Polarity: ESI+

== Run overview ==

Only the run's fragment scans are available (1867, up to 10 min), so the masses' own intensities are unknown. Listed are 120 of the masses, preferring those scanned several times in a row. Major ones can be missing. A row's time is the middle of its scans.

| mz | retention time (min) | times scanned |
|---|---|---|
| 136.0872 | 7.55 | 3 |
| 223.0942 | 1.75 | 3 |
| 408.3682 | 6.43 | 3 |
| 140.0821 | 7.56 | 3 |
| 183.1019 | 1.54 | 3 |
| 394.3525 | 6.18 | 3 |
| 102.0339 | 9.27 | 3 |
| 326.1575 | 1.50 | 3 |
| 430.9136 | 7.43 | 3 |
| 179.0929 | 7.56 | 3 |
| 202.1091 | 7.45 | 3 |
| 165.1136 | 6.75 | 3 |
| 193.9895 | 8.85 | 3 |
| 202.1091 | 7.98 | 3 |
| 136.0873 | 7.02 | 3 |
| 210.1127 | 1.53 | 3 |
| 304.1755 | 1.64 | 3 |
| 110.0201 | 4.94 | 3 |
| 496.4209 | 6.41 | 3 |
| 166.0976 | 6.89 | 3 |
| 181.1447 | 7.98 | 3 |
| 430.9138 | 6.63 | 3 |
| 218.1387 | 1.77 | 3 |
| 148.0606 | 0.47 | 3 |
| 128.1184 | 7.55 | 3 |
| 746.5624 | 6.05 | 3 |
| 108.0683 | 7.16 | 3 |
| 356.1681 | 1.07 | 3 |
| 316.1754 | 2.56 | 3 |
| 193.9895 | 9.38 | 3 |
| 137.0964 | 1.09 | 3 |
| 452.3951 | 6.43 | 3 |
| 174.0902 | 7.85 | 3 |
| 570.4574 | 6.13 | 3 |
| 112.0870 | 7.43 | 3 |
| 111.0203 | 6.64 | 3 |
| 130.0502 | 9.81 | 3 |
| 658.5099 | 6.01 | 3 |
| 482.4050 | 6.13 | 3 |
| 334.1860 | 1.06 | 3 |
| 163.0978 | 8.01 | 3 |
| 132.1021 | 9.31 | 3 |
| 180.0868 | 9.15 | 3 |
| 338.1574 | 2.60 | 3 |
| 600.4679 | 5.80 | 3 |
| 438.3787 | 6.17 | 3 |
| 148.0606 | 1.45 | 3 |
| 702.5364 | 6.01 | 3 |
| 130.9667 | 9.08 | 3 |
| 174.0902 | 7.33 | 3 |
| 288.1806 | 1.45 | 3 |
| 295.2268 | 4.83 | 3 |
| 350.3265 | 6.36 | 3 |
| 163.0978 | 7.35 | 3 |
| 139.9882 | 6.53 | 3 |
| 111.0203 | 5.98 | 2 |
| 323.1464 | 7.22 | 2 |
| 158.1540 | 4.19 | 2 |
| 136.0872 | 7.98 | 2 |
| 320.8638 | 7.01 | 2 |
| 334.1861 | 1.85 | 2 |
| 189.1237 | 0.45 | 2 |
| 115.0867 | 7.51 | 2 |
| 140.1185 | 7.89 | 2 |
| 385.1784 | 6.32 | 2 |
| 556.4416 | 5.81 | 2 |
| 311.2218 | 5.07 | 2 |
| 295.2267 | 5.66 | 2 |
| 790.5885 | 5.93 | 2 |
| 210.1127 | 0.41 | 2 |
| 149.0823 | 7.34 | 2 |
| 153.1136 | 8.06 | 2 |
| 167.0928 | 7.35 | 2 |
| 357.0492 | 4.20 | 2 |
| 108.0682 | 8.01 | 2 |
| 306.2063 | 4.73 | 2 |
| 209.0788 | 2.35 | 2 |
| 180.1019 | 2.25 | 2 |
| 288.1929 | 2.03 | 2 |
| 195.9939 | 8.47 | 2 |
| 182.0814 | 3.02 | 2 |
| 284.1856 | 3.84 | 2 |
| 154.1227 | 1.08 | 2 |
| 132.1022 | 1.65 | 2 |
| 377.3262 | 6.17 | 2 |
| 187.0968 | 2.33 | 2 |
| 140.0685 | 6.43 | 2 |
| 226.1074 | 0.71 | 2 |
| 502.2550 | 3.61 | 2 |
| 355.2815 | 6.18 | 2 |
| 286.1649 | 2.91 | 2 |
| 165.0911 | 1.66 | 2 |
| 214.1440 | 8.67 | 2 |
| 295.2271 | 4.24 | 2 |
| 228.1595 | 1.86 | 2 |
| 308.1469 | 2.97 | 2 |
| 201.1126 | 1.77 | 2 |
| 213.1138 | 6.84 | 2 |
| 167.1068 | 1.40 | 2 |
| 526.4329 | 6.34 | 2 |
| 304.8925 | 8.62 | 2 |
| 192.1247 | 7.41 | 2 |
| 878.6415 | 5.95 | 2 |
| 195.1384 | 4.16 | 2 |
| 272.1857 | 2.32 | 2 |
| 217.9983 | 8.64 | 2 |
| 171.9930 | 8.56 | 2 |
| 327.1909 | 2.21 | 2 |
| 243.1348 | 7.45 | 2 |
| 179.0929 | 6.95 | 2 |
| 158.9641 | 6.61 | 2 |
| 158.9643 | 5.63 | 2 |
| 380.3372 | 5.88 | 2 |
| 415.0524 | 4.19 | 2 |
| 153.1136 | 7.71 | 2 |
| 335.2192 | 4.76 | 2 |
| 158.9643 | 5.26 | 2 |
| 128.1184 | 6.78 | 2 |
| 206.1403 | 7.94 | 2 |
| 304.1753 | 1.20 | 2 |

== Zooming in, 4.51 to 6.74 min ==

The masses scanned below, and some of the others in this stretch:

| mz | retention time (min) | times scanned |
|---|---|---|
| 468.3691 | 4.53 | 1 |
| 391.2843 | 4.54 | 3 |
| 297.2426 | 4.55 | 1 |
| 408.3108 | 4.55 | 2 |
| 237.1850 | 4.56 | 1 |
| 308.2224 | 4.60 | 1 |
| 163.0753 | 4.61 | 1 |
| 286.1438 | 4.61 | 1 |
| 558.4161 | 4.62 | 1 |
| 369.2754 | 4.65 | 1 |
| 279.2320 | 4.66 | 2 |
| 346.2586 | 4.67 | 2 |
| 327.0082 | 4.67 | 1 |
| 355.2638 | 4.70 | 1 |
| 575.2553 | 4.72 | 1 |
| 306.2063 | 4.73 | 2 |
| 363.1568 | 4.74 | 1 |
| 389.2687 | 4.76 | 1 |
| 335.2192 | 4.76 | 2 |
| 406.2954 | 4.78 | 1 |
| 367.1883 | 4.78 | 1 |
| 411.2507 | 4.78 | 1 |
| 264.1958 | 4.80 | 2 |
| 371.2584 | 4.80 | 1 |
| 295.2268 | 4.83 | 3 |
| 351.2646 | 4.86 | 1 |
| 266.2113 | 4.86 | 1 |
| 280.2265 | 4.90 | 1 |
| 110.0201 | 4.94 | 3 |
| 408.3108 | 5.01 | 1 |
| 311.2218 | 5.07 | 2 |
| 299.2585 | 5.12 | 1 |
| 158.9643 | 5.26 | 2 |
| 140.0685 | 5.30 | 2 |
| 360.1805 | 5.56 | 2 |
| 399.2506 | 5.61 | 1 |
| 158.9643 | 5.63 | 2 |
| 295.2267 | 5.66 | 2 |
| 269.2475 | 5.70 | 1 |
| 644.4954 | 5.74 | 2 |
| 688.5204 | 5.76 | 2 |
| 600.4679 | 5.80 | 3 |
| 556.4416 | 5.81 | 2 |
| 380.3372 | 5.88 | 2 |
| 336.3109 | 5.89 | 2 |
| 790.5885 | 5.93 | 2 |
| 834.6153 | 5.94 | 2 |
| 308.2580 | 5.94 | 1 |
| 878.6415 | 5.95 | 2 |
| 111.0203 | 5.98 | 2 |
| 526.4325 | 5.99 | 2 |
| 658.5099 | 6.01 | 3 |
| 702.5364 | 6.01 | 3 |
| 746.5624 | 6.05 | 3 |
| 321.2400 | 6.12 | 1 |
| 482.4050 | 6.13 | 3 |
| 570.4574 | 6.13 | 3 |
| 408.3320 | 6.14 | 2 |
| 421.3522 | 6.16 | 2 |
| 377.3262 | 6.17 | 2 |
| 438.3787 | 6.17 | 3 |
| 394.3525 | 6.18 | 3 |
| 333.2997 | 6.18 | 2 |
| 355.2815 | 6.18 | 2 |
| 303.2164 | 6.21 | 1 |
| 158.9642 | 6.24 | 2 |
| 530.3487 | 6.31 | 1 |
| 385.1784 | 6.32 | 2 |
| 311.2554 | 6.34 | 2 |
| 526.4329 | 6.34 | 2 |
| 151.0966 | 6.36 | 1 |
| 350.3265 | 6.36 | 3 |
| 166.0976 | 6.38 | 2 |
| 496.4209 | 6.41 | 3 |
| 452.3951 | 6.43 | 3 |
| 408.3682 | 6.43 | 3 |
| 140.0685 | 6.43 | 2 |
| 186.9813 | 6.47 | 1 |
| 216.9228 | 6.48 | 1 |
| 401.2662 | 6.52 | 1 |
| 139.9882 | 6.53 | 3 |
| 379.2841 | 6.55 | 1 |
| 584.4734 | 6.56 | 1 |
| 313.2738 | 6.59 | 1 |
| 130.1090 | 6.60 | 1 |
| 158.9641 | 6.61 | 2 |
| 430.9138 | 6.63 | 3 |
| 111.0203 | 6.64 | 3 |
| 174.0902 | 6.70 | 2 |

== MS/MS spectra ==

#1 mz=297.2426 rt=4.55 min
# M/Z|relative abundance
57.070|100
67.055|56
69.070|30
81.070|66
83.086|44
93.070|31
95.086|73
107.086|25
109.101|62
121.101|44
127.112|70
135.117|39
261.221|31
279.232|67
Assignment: The ion is C18H33O3+. (p = 1.00)

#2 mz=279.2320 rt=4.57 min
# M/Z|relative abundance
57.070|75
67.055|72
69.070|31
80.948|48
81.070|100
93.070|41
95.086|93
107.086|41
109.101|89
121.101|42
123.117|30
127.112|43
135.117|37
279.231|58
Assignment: Peaks explained: 127.112 C8H15O+, 109.101 C8H13+, 95.086 C7H11+, 81.070 C6H9+, 67.055 C5H7+, 57.070 C4H9+. The ion is C18H31O2+. (p = 1.00)

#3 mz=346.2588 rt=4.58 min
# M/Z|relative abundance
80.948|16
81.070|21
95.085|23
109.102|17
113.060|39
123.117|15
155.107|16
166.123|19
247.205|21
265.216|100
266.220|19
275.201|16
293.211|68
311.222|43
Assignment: Fragment formulas: 311.222 C18H31O4+, 293.211 C18H29O3+, 265.216 C17H29O2+, 247.205 C17H27O+, 113.060 C6H9O2+, 95.085 C7H11+. Ion C18H36NO5+, likely [M+NH4]+ of C18H32O5; structure open. (p = 0.95)

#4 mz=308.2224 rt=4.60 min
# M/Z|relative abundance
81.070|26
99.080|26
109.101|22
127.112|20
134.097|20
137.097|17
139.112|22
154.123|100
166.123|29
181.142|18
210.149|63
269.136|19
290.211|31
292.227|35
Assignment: The ion is C18H30NO3+. (p = 0.98)

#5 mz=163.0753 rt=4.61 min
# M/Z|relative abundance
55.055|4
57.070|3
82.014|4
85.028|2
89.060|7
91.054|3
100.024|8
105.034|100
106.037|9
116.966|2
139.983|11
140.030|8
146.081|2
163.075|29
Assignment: The ion is C10H11O2+. (p = 0.94)

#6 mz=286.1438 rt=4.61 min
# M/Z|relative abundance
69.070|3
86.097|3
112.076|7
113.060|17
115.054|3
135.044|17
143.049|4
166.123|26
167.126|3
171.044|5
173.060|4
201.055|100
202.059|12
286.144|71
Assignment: Peaks explained: 201.055 C12H9O3+, 171.044 C11H7O2+, 135.044 C8H7O2+, 112.076 C6H10NO+. [M+H]+ of C17H19NO3. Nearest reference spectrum Piperine, N1(C(=O)C=CC=Cc2ccc3c(c2)OCO3)CCCCC1; the fit is partial, so an isomer is as likely.

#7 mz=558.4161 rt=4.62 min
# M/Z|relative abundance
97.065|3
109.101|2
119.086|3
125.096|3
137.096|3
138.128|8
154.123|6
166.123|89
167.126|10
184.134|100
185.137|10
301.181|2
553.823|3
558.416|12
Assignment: Small ions: 166.123 C10H16NO+, 154.123 C9H16NO+, 138.128 C9H16N+. Tentative formulas, best first: C34H56NO5+, score 0.81. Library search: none.

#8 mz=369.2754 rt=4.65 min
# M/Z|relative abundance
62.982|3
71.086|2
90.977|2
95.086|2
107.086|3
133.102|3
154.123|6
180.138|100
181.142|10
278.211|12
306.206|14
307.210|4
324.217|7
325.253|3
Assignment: Precursor loses C3H9NO2 to 278.211. Small ions: 154.123 C9H16NO+. Tentative formulas, best first: C20H37N2O4+, score 0.33. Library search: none.

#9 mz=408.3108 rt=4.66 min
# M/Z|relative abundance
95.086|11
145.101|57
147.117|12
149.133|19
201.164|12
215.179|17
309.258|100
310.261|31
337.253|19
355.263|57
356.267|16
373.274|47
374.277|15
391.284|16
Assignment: Formula C24H38O4, ion [M+NH4]+. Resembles 12-Ketolithocholic acid (CC(CCC(=O)O)C1CCC2C3CCC4CC(O)CCC4(C)C3CC(=O)C12C) but not peak for peak; possibly an isomer.

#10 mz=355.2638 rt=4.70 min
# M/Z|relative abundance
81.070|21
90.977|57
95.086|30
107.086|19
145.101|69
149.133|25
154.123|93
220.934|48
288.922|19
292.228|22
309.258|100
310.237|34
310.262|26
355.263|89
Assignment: The ion is C24H35O2+. Possibly formed in the source. (p = 1.00)

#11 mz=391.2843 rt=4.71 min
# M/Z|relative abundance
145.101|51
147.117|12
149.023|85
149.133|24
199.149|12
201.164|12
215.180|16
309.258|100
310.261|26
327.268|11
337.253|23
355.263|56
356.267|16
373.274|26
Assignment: [M+H]+ of 12-Ketolithocholic acid (C24H38O4); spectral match. C12(C)CCC(O)CC1CCC1C2CC(=O)C2(C)C(C(C)CCC(=O)O)CCC12

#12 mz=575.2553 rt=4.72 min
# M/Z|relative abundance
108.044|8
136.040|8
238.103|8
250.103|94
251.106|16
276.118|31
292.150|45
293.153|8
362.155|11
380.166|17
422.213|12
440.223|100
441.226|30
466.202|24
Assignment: Tentative: para-Hydroxyatorvastatin (C33H35FN2O6, [M+H]+), CC(C)c1c(C(=O)Nc2ccc(O)cc2)c(-c2ccccc2)c(-c2ccc(F)cc2)n1CCC(O)CC(O)CC(=O)O, or a close isomer. The spectrum does not separate it from ortho-Hydroxyatorvastatin (CC(C)c1c(C(=O)Nc2ccccc2O)c(-c2ccccc2)c(-c2ccc(F)cc2)n1CCC(O)CC(O)CC(=O)O).

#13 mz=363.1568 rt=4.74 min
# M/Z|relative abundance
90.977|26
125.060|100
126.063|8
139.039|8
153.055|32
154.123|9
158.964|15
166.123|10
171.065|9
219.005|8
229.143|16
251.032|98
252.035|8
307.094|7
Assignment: Ion C16H28O7P+, likely [M+H]+ of C16H27O7P; structure open. (p = 0.71)

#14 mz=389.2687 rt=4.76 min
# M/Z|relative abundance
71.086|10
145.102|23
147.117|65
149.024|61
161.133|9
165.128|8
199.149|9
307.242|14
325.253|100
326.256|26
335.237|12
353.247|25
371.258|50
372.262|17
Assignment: The ion is C24H37O4+. (p = 1.00)

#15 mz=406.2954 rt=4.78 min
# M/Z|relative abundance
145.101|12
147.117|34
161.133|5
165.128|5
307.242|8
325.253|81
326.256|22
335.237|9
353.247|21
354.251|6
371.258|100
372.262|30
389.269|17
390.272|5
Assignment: Peaks explained: 371.258 C24H35O3+, 353.247 C24H33O2+, 325.253 C23H33O+, 147.117 C11H15+. Ion C24H40NO4+, likely [M+NH4]+ of C24H36O4; structure open. (p = 0.98). Likely class: Steroids and steroid derivatives.
Candidates for C24H36O4 [M+NH4]+, with the chance of each:
  3,12-Diketocholanic acid, CC(CCC(=O)O)C1CCC2C3CCC4CC(=O)CCC4(C)C3CC(=O)C12C 0.45
  3,7-Diketocholanic acid, CC(CCC(=O)O)C1CCC2C3C(=O)CC4CC(=O)CCC4(C)C3CCC12C 0.07
  not listed 0.48

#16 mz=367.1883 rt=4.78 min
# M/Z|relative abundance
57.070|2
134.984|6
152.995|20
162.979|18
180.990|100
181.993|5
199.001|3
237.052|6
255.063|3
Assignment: Ion C16H32O7P+, likely [M+H]+ of C16H31O7P; structure open. (p = 0.94).
Candidates for C16H31O7P [M+H]+, with the chance of each:
  CCCCOC(=O)CC(C(=O)O)P(=O)(OCCCC)OCCCC (in silico) 0.07
  CCCCOC(=O)CC(C(=O)OCCCC)P(=O)(OCC)OCC (in silico) 0.05
  not listed 0.88

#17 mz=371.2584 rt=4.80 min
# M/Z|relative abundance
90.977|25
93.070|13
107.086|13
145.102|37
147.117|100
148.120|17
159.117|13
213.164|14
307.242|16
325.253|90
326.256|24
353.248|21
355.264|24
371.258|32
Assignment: Comes out with scan 15, and together they fit one molecule, C24H36O4, as [M+NH4]+ there and [M+H-H2O]+ here. So this ion is probably C24H35O3+.

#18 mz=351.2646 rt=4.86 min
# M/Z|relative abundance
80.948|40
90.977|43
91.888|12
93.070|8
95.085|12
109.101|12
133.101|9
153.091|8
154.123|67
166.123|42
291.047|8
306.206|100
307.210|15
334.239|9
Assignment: Precursor loses C2H7N to 306.206. Tentative composition C20H35N2O3+. (p = 0.61)

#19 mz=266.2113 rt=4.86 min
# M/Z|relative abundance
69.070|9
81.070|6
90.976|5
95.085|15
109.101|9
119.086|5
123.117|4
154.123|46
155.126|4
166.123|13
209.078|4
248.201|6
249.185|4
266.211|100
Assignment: Precursor loses H2O to 248.201. Tentative composition C16H28NO2+. The call may need more than this one scan. (p = 0.73)

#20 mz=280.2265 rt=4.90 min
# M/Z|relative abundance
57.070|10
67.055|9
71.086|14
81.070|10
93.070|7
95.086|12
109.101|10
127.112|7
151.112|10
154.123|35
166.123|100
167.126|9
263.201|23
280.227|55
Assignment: Precursor loses NH3 to 263.201. Tentative composition C17H30NO2+. (p = 0.80)

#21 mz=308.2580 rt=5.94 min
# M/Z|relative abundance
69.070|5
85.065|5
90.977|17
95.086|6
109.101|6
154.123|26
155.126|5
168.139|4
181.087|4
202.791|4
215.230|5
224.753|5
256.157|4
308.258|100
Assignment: Tentative composition C19H34NO2+. (p = 0.89)

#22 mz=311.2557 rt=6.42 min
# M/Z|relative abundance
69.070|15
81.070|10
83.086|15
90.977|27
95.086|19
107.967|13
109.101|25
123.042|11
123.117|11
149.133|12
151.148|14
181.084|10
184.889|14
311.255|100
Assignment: Ion C17H36NaO3+, likely [M+Na]+ of C17H36O3; structure open. Another ion of the same compound would help confirm this. (p = 0.86)

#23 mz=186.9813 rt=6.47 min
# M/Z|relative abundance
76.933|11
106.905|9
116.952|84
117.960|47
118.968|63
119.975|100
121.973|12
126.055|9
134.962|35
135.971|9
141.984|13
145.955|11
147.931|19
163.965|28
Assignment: Likely inorganic or metal-containing ion. (p = 0.80)

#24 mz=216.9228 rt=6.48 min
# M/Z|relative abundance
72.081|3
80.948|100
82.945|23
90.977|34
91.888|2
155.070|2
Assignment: Likely salt cluster ion: C2O2ClF3Na3+. (p = 0.97)

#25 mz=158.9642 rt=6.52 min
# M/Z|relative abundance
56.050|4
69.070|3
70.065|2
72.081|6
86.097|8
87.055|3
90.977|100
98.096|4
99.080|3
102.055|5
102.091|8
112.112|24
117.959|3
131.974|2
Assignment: No confident formula. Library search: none.

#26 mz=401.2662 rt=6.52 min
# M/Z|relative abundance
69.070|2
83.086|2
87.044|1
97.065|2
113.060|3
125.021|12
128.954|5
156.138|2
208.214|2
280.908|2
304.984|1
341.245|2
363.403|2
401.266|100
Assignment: Precursor loses C2H4O2 to 341.245. Tentative composition C23H38NaO4+. (p = 0.79).
Candidates for C23H38O4 [M+Na]+, with the chance of each:
  4-hydroxy-6-(3-methyl-2-oxoheptadecyl)pyran-2-one, CCCCCCCCCCCCCCC(C)C(=O)Cc1cc(O)cc(=O)o1 0.07
  2-(Heptadecyl)-3,6-dihydroxy-1,4-benzoquinone, CCCCCCCCCCCCCCCCCC1=C(O)C(=O)C=C(O)C1=O 0.06
  2,5-dimethoxy-3-pentadecylcyclohexa-2,5-diene-1,4-dione, CCCCCCCCCCCCCCCC1=C(OC)C(=O)C=C(OC)C1=O 0.04
  not listed 0.83

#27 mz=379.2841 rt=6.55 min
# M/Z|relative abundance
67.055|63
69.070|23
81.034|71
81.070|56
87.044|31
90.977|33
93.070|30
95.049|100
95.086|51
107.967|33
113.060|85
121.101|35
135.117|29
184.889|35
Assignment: Tentative composition C23H39O4+. (p = 0.51).
Candidates for C23H38O4 [M+H]+, with the chance of each:
  Persenone A, CCCCCC=CCC=CCCCCCC=CC(=O)CC(O)COC(C)=O 0.19
  not listed 0.81

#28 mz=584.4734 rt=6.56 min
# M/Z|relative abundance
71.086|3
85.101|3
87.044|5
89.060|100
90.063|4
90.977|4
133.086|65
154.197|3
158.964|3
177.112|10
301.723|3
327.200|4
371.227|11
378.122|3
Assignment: Assigned ions: 371.227 C16H35O9+, 133.086 C6H13O3+, 89.060 C4H9O2+. [M+NH4]+ of C30H62O9; a weak lead is CCCCCCCCCCCCCCOCCOCCOCCOCCOCCOCCOCCOCCO or something close to it. (p = 0.58)

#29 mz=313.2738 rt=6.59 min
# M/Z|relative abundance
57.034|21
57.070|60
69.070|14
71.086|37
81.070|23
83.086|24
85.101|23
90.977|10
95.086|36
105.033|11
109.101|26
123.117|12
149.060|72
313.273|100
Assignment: The ion is C19H37O3+. (p = 1.00) Likely class: Glycerolipids.

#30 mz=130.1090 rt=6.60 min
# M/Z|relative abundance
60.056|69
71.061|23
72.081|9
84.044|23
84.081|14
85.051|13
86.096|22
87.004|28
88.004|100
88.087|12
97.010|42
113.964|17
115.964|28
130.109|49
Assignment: Precursor loses C2H7N to 85.051. Peaks explained: 88.087 C3H10N3+, 71.061 C3H7N2+. Tentative composition C4H12N5+. Much of the strong signal is not assigned to this ion.

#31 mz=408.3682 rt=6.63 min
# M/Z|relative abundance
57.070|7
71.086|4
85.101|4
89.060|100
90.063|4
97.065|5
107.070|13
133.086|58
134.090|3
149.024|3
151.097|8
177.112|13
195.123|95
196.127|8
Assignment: [M+NH4]+ of C22H46O5; a weak lead is 2-[2-[2-(2-tetradecoxyethoxy)ethoxy]ethoxy]ethanol, CCCCCCCCCCCCCCOCCOCCOCCOCCO or something close to it. (p = 0.63)

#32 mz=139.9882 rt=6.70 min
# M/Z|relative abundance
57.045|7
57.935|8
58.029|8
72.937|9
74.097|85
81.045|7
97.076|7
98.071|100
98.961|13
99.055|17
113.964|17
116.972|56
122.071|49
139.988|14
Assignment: No confident formula. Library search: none.

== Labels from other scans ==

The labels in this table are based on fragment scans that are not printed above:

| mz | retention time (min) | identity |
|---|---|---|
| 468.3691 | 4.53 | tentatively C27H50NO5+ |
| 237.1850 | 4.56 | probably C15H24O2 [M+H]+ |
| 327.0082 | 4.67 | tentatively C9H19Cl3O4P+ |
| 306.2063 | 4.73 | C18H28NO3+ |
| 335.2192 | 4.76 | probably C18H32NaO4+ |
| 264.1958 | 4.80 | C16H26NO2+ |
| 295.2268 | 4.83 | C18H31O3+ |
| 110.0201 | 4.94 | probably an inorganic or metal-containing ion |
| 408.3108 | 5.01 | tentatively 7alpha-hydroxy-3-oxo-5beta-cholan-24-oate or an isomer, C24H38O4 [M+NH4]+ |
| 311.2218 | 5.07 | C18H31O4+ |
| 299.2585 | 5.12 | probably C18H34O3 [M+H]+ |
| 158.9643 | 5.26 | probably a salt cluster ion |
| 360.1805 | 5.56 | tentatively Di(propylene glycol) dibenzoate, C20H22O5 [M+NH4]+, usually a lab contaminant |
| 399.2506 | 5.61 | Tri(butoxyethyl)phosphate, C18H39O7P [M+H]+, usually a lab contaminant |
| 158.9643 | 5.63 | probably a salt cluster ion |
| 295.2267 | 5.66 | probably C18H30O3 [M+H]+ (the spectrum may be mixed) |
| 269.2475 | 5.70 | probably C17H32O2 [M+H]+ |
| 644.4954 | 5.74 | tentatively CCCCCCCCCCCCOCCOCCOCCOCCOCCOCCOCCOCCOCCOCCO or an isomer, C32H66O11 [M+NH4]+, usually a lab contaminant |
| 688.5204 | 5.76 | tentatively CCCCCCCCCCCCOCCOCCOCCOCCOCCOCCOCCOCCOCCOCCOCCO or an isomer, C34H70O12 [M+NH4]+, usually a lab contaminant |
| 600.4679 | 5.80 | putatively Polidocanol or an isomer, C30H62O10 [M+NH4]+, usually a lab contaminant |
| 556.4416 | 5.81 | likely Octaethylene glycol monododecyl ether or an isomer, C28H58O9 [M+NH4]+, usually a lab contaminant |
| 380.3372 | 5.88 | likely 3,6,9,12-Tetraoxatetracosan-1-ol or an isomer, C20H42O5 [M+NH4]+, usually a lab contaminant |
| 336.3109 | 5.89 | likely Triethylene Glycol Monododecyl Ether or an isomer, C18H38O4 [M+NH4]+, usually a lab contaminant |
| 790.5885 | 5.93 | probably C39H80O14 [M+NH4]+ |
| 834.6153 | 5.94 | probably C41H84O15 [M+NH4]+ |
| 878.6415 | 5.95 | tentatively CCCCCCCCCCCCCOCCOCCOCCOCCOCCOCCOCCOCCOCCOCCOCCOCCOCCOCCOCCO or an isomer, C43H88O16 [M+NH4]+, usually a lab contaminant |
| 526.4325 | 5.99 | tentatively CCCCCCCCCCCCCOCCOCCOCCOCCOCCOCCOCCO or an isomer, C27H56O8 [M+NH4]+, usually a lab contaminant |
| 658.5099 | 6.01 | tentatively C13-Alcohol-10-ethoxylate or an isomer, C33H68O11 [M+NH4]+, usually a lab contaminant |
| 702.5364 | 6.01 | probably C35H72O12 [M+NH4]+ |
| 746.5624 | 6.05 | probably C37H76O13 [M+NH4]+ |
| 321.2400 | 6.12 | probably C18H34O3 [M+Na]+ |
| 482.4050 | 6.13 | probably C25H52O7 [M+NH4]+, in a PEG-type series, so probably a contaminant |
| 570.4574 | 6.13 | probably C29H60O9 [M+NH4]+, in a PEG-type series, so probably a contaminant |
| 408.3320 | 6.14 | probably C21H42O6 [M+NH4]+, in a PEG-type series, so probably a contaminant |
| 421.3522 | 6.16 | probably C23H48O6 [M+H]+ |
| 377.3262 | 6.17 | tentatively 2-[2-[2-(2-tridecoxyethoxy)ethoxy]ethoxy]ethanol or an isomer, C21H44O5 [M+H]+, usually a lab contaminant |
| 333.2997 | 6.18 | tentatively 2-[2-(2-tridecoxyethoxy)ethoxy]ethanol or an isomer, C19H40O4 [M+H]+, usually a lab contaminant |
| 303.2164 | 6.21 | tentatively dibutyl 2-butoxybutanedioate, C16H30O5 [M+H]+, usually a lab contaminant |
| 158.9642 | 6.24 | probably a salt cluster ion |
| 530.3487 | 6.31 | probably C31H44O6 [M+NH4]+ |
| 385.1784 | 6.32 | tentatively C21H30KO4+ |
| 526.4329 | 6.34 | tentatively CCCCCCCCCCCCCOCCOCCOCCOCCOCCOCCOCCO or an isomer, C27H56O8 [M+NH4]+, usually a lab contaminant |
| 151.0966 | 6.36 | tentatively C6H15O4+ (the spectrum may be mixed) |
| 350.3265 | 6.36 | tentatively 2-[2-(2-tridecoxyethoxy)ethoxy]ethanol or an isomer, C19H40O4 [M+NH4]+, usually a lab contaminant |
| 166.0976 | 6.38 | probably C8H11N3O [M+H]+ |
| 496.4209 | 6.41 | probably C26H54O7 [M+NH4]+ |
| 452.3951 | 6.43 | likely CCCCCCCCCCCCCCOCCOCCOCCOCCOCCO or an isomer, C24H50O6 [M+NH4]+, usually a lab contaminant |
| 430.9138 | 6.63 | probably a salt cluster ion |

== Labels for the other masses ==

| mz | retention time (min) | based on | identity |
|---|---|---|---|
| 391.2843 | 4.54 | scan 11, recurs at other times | putatively 12-Ketolithocholic acid, C24H38O4 [M+H]+ (perhaps background, or a peak's tail) |
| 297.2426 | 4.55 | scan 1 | C18H33O3+ |
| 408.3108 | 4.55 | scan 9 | tentatively 12-Ketolithocholic acid or an isomer, C24H38O4 [M+NH4]+ |
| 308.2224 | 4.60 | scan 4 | C18H30NO3+ |
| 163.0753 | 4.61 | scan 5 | C10H11O2+ |
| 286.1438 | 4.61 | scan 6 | tentatively Piperine or an isomer, C17H19NO3 [M+H]+ |
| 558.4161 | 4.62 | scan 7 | no label |
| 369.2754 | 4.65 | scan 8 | no label |
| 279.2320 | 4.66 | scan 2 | C18H31O2+ |
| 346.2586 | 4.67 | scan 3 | probably C18H32O5 [M+NH4]+ |
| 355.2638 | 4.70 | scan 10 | C24H35O2+ |
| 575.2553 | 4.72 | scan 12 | tentatively para-Hydroxyatorvastatin or an isomer, C33H35FN2O6 [M+H]+ |
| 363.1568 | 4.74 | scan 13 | probably C16H27O7P [M+H]+ |
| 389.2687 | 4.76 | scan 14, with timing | probably [M+H]+ of the molecule that gives 406.2954 (C24H36O4) |
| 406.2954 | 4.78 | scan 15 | probably C24H36O4 [M+NH4]+ |
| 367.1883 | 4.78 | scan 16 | probably C16H31O7P [M+H]+ |
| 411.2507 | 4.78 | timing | probably [M+Na]+ of the molecule that gives 406.2954 (C24H36O4) |
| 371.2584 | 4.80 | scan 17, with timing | probably [M+H-H2O]+ of the molecule that gives 406.2954 (C24H36O4) |
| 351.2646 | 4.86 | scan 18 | tentatively C20H35N2O3+ |
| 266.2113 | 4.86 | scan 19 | tentatively C16H28NO2+ |
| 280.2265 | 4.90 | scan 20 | tentatively C17H30NO2+ |
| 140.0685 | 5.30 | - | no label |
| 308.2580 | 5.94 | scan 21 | tentatively C19H34NO2+ |
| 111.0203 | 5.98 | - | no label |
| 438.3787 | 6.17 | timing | probably [M+NH4]+ of the molecule that gives 421.3522 (C23H48O6) |
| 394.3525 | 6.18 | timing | probably [M+NH4]+ of the molecule that gives 377.3262 (C21H44O5), usually a lab contaminant |
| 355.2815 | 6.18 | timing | probably [M+Na]+ of the molecule that gives 333.2997 (tentatively 2-[2-(2-tridecoxyethoxy)ethoxy]ethanol or an isomer), usually a lab contaminant |
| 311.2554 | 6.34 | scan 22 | probably C17H36O3 [M+Na]+ |
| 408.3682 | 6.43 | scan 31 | tentatively 2-[2-[2-(2-tetradecoxyethoxy)ethoxy]ethoxy]ethanol or an isomer, C22H46O5 [M+NH4]+, usually a lab contaminant |
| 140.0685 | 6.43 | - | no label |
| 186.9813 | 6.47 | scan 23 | probably an inorganic or metal-containing ion |
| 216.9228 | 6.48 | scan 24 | probably a salt cluster ion |
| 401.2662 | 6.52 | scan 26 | tentatively C23H38NaO4+ |
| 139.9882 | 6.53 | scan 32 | no label |
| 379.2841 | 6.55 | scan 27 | tentatively C23H39O4+ |
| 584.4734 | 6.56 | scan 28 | tentatively CCCCCCCCCCCCCCOCCOCCOCCOCCOCCOCCOCCOCCO or an isomer, C30H62O9 [M+NH4]+, usually a lab contaminant |
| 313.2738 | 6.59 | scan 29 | C19H37O3+ |
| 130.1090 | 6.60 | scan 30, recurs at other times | tentatively C4H12N5+ (the spectrum may be mixed) (perhaps background, or a peak's tail) |
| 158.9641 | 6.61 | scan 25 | no label |
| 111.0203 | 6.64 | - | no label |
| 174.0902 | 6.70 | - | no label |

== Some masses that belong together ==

- At 4.78 min, 4 masses probably come from one molecule, C24H36O4: 406.2954 [M+NH4]+, 389.2687 [M+H]+, 411.2507 [M+Na]+ and 371.2584 [M+H-H2O]+.
- At 6.16 min, 2 masses probably come from one molecule, C23H48O6: 421.3522 [M+H]+ and 438.3787 [M+NH4]+.
- At 6.17 min, 2 masses probably come from one molecule, tentatively 2-[2-[2-(2-tridecoxyethoxy)ethoxy]ethoxy]ethanol or an isomer (C21H44O5), usually a lab contaminant: 377.3262 [M+H]+ and 394.3525 [M+NH4]+.
- At 6.18 min, 2 masses probably come from one molecule, tentatively 2-[2-(2-tridecoxyethoxy)ethoxy]ethanol or an isomer (C19H40O4), usually a lab contaminant: 333.2997 [M+H]+ and 355.2815 [M+Na]+.